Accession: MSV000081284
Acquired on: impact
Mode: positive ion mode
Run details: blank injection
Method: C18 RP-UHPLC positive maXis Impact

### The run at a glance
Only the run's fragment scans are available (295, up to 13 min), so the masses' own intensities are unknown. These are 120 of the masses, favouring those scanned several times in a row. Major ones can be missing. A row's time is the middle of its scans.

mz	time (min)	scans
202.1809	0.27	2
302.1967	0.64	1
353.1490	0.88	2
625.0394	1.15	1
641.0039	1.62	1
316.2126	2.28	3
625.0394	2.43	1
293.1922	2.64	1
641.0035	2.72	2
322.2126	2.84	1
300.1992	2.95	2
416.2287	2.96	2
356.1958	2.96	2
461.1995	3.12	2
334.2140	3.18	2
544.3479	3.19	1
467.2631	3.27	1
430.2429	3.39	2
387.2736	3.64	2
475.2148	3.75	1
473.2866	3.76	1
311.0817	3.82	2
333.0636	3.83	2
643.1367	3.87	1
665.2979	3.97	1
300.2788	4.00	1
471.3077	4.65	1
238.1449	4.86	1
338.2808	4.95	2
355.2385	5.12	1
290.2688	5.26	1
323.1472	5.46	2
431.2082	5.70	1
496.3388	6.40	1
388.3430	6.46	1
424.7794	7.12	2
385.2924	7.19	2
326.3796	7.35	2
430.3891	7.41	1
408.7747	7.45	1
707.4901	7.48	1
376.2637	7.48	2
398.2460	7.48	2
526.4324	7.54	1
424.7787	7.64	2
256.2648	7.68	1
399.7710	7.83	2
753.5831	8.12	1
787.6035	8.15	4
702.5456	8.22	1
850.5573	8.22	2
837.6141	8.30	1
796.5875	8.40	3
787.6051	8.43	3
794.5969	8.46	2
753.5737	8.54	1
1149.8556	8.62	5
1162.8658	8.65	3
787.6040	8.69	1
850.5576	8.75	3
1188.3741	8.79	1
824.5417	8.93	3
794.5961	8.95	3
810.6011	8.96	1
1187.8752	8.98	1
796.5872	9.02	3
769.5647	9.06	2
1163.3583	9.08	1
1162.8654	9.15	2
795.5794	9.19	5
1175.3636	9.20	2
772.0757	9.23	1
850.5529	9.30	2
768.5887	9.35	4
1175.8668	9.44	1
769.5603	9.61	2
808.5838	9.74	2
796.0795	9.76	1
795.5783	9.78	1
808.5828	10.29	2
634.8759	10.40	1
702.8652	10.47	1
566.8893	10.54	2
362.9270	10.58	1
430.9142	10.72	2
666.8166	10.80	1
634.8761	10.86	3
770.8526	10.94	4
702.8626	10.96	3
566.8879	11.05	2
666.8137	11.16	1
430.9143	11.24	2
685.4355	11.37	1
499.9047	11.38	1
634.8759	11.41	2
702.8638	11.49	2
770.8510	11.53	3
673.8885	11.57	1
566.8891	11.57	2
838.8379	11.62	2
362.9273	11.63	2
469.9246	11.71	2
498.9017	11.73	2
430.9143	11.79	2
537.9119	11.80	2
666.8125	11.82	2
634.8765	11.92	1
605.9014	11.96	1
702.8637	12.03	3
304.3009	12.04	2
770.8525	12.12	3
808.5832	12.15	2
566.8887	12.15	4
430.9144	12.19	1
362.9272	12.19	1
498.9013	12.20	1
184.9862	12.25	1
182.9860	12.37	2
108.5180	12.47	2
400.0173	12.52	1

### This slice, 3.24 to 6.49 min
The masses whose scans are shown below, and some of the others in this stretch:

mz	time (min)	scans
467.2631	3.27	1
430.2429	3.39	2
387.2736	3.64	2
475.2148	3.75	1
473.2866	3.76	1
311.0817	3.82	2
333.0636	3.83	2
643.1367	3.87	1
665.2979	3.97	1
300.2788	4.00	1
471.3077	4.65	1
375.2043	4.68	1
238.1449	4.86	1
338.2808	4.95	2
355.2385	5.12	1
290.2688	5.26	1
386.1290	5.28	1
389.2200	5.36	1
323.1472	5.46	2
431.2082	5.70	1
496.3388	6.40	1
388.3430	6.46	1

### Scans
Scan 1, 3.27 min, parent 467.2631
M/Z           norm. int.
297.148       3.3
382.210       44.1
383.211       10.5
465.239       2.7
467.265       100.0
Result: Best ion formula, uncertain: C24H36N4NaO4+. (p = 0.53).
Candidates for C24H36N4O4 [M+Na]+, with the chance of each:
- CCCNC(=O)N(C)CC1Oc2ncc(C3=CCCC3)cc2C(=O)N(C(C)CO)CC1C (11%)
- CC(C)NC(=O)N(C)CC1Oc2ccc(NC(=O)C3CC3)cc2C(=O)N(C(C)C)CC1C (in silico) (6%)
- CC(C)NC(=O)N1CCC(CC(=O)O)C(CCN2CC3CC(C2)c2cccc(=O)n2C3)C1 (4%)
- other (79%)
Peak assignments:
- m/z 382.210 C20H29N3NaO3+ (loss of C4H7NO)
- m/z 467.265 C24H36N4NaO4+ precursor

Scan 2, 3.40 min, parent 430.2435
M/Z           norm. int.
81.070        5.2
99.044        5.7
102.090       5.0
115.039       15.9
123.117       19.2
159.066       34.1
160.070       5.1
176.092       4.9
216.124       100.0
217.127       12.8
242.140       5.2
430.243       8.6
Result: Likely COC(=O)CCC(=O)OCCN1C(C)(C)CC(OC(=O)CCC(=O)OC)CC1(C)C (C21H35NO8, [M+H]+). (p = 0.78).
Candidates for C21H35NO8 [M+H]+, with the chance of each:
- COC(=O)CCC(=O)OCCN1C(C)(C)CC(OC(=O)CCC(=O)OC)CC1(C)C (78%)
- other (22%)
Peak assignments:
- m/z 81.070 C6H9+
- m/z 99.044 C5H7O2+
- m/z 115.039 C5H7O3+ from *C(=O)CCC(=O)OC
- m/z 123.117 C9H15+
- m/z 159.066 C7H11O4+ from *CCOC(=O)CCC(=O)OC
- m/z 176.092 C7H14NO4+
- m/z 216.124 C10H18NO4+
- m/z 242.140 C12H20NO4+
- m/z 430.243 C21H36NO8+ precursor

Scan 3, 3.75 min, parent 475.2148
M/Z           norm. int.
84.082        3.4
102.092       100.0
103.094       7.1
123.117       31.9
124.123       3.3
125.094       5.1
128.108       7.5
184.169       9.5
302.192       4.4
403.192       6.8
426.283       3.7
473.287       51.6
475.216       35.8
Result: No confident match or formula.

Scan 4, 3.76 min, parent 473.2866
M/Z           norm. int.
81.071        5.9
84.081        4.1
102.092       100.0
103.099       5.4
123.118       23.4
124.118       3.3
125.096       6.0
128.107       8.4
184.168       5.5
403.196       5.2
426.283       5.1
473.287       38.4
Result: Best ion formula, uncertain: C23H41N2O8+. (p = 0.64).
Peak assignments:
- m/z 81.071 C6H9+
- m/z 84.081 C5H10N+
- m/z 102.092 C5H12NO+
- m/z 125.096 C8H13O+
- m/z 128.107 C7H14NO+
- m/z 473.287 C23H41N2O8+ precursor

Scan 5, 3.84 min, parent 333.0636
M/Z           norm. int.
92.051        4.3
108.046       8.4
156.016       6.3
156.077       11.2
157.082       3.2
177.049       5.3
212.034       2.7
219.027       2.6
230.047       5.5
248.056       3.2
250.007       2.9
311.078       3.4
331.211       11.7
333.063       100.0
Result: Ion C12H14N4NaO4S+, likely [M+Na]+ of C12H14N4O4S; structure open. (p = 0.95). Likely class: Benzene and substituted derivatives.
Peak assignments:
- m/z 92.051 C6H6N+
- m/z 156.077 C6H10N3O2+
- m/z 177.049 C9H9N2S+
- m/z 248.056 C10H8N4O4+•
- m/z 333.063 C12H14N4NaO4S+ precursor

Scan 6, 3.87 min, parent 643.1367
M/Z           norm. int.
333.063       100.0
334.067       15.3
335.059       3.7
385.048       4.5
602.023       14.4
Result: Comes out with scan 5, and together they fit one molecule, C12H14N4O4S, as [M+Na]+ there and [2M+Na]+ here. The ion is then C24H28N8NaO8S2+.

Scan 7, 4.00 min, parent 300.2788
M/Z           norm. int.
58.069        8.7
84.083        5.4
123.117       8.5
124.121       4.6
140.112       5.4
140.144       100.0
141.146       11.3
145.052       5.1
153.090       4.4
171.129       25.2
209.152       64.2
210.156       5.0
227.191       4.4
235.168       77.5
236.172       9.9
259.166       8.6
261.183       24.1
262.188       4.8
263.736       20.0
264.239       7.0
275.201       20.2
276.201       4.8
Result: Not annotated.

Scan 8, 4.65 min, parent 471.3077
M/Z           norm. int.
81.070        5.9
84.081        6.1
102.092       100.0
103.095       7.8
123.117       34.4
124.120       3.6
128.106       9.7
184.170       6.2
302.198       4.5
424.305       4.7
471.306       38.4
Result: Ion C24H43N2O7+, likely [M+H]+ of C24H42N2O7; structure open. (p = 0.80).
Peak assignments:
- m/z 81.070 C6H9+
- m/z 84.081 C5H10N+
- m/z 102.092 C5H12NO+
- m/z 123.117 C9H15+
- m/z 128.106 C7H14NO+
- m/z 184.170 C11H22NO+
- m/z 302.198 C15H28NO5+
- m/z 471.306 C24H43N2O7+ precursor

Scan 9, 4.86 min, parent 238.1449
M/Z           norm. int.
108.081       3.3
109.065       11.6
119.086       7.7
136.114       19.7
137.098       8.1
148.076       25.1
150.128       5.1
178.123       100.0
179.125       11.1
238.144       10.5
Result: Ion C13H20NO3+, likely [M+H]+ of C13H19NO3; structure open. (p = 0.86).
Peak assignments:
- m/z 109.065 C7H9O+
- m/z 119.086 C9H11+
- m/z 148.076 C9H10NO+ (loss of C4H10O2)
- m/z 150.128 C10H16N+ (loss of C3H4O3)
- m/z 178.123 C11H16NO+ (loss of C2H4O2)
- m/z 238.144 C13H20NO3+ precursor

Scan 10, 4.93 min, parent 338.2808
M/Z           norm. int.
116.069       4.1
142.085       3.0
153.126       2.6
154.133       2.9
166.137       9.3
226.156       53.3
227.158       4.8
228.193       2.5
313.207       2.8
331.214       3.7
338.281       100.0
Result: Formula candidates: C19H36N3O2+ 0.10.

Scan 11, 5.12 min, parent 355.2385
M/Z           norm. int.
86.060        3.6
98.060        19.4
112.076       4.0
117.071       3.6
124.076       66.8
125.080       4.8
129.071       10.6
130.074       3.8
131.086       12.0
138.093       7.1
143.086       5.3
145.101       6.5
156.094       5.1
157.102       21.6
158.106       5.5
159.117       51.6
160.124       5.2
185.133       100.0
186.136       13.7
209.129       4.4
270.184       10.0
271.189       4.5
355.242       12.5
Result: Best ion formula, uncertain: C22H31N2O2+. (p = 0.77).
Peak assignments:
- m/z 98.060 C5H8NO+
- m/z 124.076 C7H10NO+
- m/z 129.071 C10H9+
- m/z 131.086 C10H11+
- m/z 138.093 C8H12NO+
- m/z 143.086 C11H11+
- m/z 145.101 C11H13+
- m/z 157.102 C12H13+
- m/z 159.117 C12H15+
- m/z 185.133 C14H17+
- m/z 209.129 C11H17N2O2+
- m/z 270.184 C18H24NO+ (loss of C4H7NO)
- m/z 355.242 C22H31N2O2+ precursor

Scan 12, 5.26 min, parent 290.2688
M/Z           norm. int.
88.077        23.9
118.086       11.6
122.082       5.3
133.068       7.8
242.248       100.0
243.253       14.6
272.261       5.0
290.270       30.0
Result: Ion C16H36NO3+, likely [M+H]+ of C16H35NO3; structure open. (p = 0.81). Likely class: Organonitrogen compounds.
Candidates for C16H35NO3 [M+H]+, with the chance of each:
- N,N-bis(2-hydroxyethyl)dodecan-1-amine oxide, CCCCCCCCCCCC[N+]([O-])(CCO)CCO (46%)
- other (54%)
Peak assignments:
- m/z 118.086 C5H12NO2+
- m/z 122.082 C4H12NO3+
- m/z 242.248 C15H32NO+ (loss of CH4O2)
- m/z 290.270 C16H36NO3+ precursor

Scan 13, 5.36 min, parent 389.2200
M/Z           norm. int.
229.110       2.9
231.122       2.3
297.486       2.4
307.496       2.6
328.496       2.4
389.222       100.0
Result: Best ion formula, uncertain: C23H30N2NaO2+. This scan alone may not settle the call.

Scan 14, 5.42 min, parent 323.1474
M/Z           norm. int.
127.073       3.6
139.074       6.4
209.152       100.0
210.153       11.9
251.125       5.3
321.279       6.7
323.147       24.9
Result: Best ion formula, uncertain: C15H24NaO6+. This scan alone may not settle the call. (p = 0.85).
Peak assignments:
- m/z 139.074 C6H12NaO2+
- m/z 209.152 C11H22NaO2+
- m/z 251.125 C12H20NaO4+ (loss of C3H4O2)
- m/z 323.147 C15H24NaO6+ precursor

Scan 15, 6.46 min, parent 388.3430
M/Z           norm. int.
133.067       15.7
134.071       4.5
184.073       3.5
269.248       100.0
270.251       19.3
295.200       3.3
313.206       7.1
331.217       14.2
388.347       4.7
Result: Best ion formula, uncertain: C22H46NO4+. This scan alone may not settle the call. (p = 0.87).
Peak assignments:
- m/z 269.248 C17H33O2+
- m/z 388.347 C22H46NO4+ precursor

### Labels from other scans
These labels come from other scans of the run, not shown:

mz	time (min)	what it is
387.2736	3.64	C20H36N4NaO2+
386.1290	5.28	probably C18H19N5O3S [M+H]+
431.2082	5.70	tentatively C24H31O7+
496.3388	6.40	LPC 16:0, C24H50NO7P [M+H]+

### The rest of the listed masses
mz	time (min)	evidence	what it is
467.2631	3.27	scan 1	tentatively C24H36N4NaO4+
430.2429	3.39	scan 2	likely COC(=O)CCC(=O)OCCN1C(C)(C)CC(OC(=O)CCC(=O)OC)CC1(C)C, C21H35NO8 [M+H]+, usually a lab contaminant
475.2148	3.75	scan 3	no label
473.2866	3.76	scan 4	tentatively C23H41N2O8+
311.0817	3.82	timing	probably [M+H]+ of the molecule that gives 333.0636 (C12H14N4O4S)
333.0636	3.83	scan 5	probably C12H14N4O4S [M+Na]+
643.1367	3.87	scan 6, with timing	probably [2M+Na]+ of the molecule that gives 333.0636 (C12H14N4O4S)
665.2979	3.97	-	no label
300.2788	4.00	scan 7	no label
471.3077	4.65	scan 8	probably C24H42N2O7 [M+H]+
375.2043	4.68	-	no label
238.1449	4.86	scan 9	probably C13H19NO3 [M+H]+
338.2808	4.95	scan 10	no label
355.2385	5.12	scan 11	tentatively C22H31N2O2+
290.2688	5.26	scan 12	probably C16H35NO3 [M+H]+
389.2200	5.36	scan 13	tentatively C23H30N2NaO2+
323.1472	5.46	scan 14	tentatively C15H24NaO6+
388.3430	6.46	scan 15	tentatively C22H46NO4+

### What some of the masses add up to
- At 3.83 min, 3 masses probably come from one molecule, C12H14N4O4S: 333.0636 [M+Na]+, 311.0817 [M+H]+ and 643.1367 [2M+Na]+.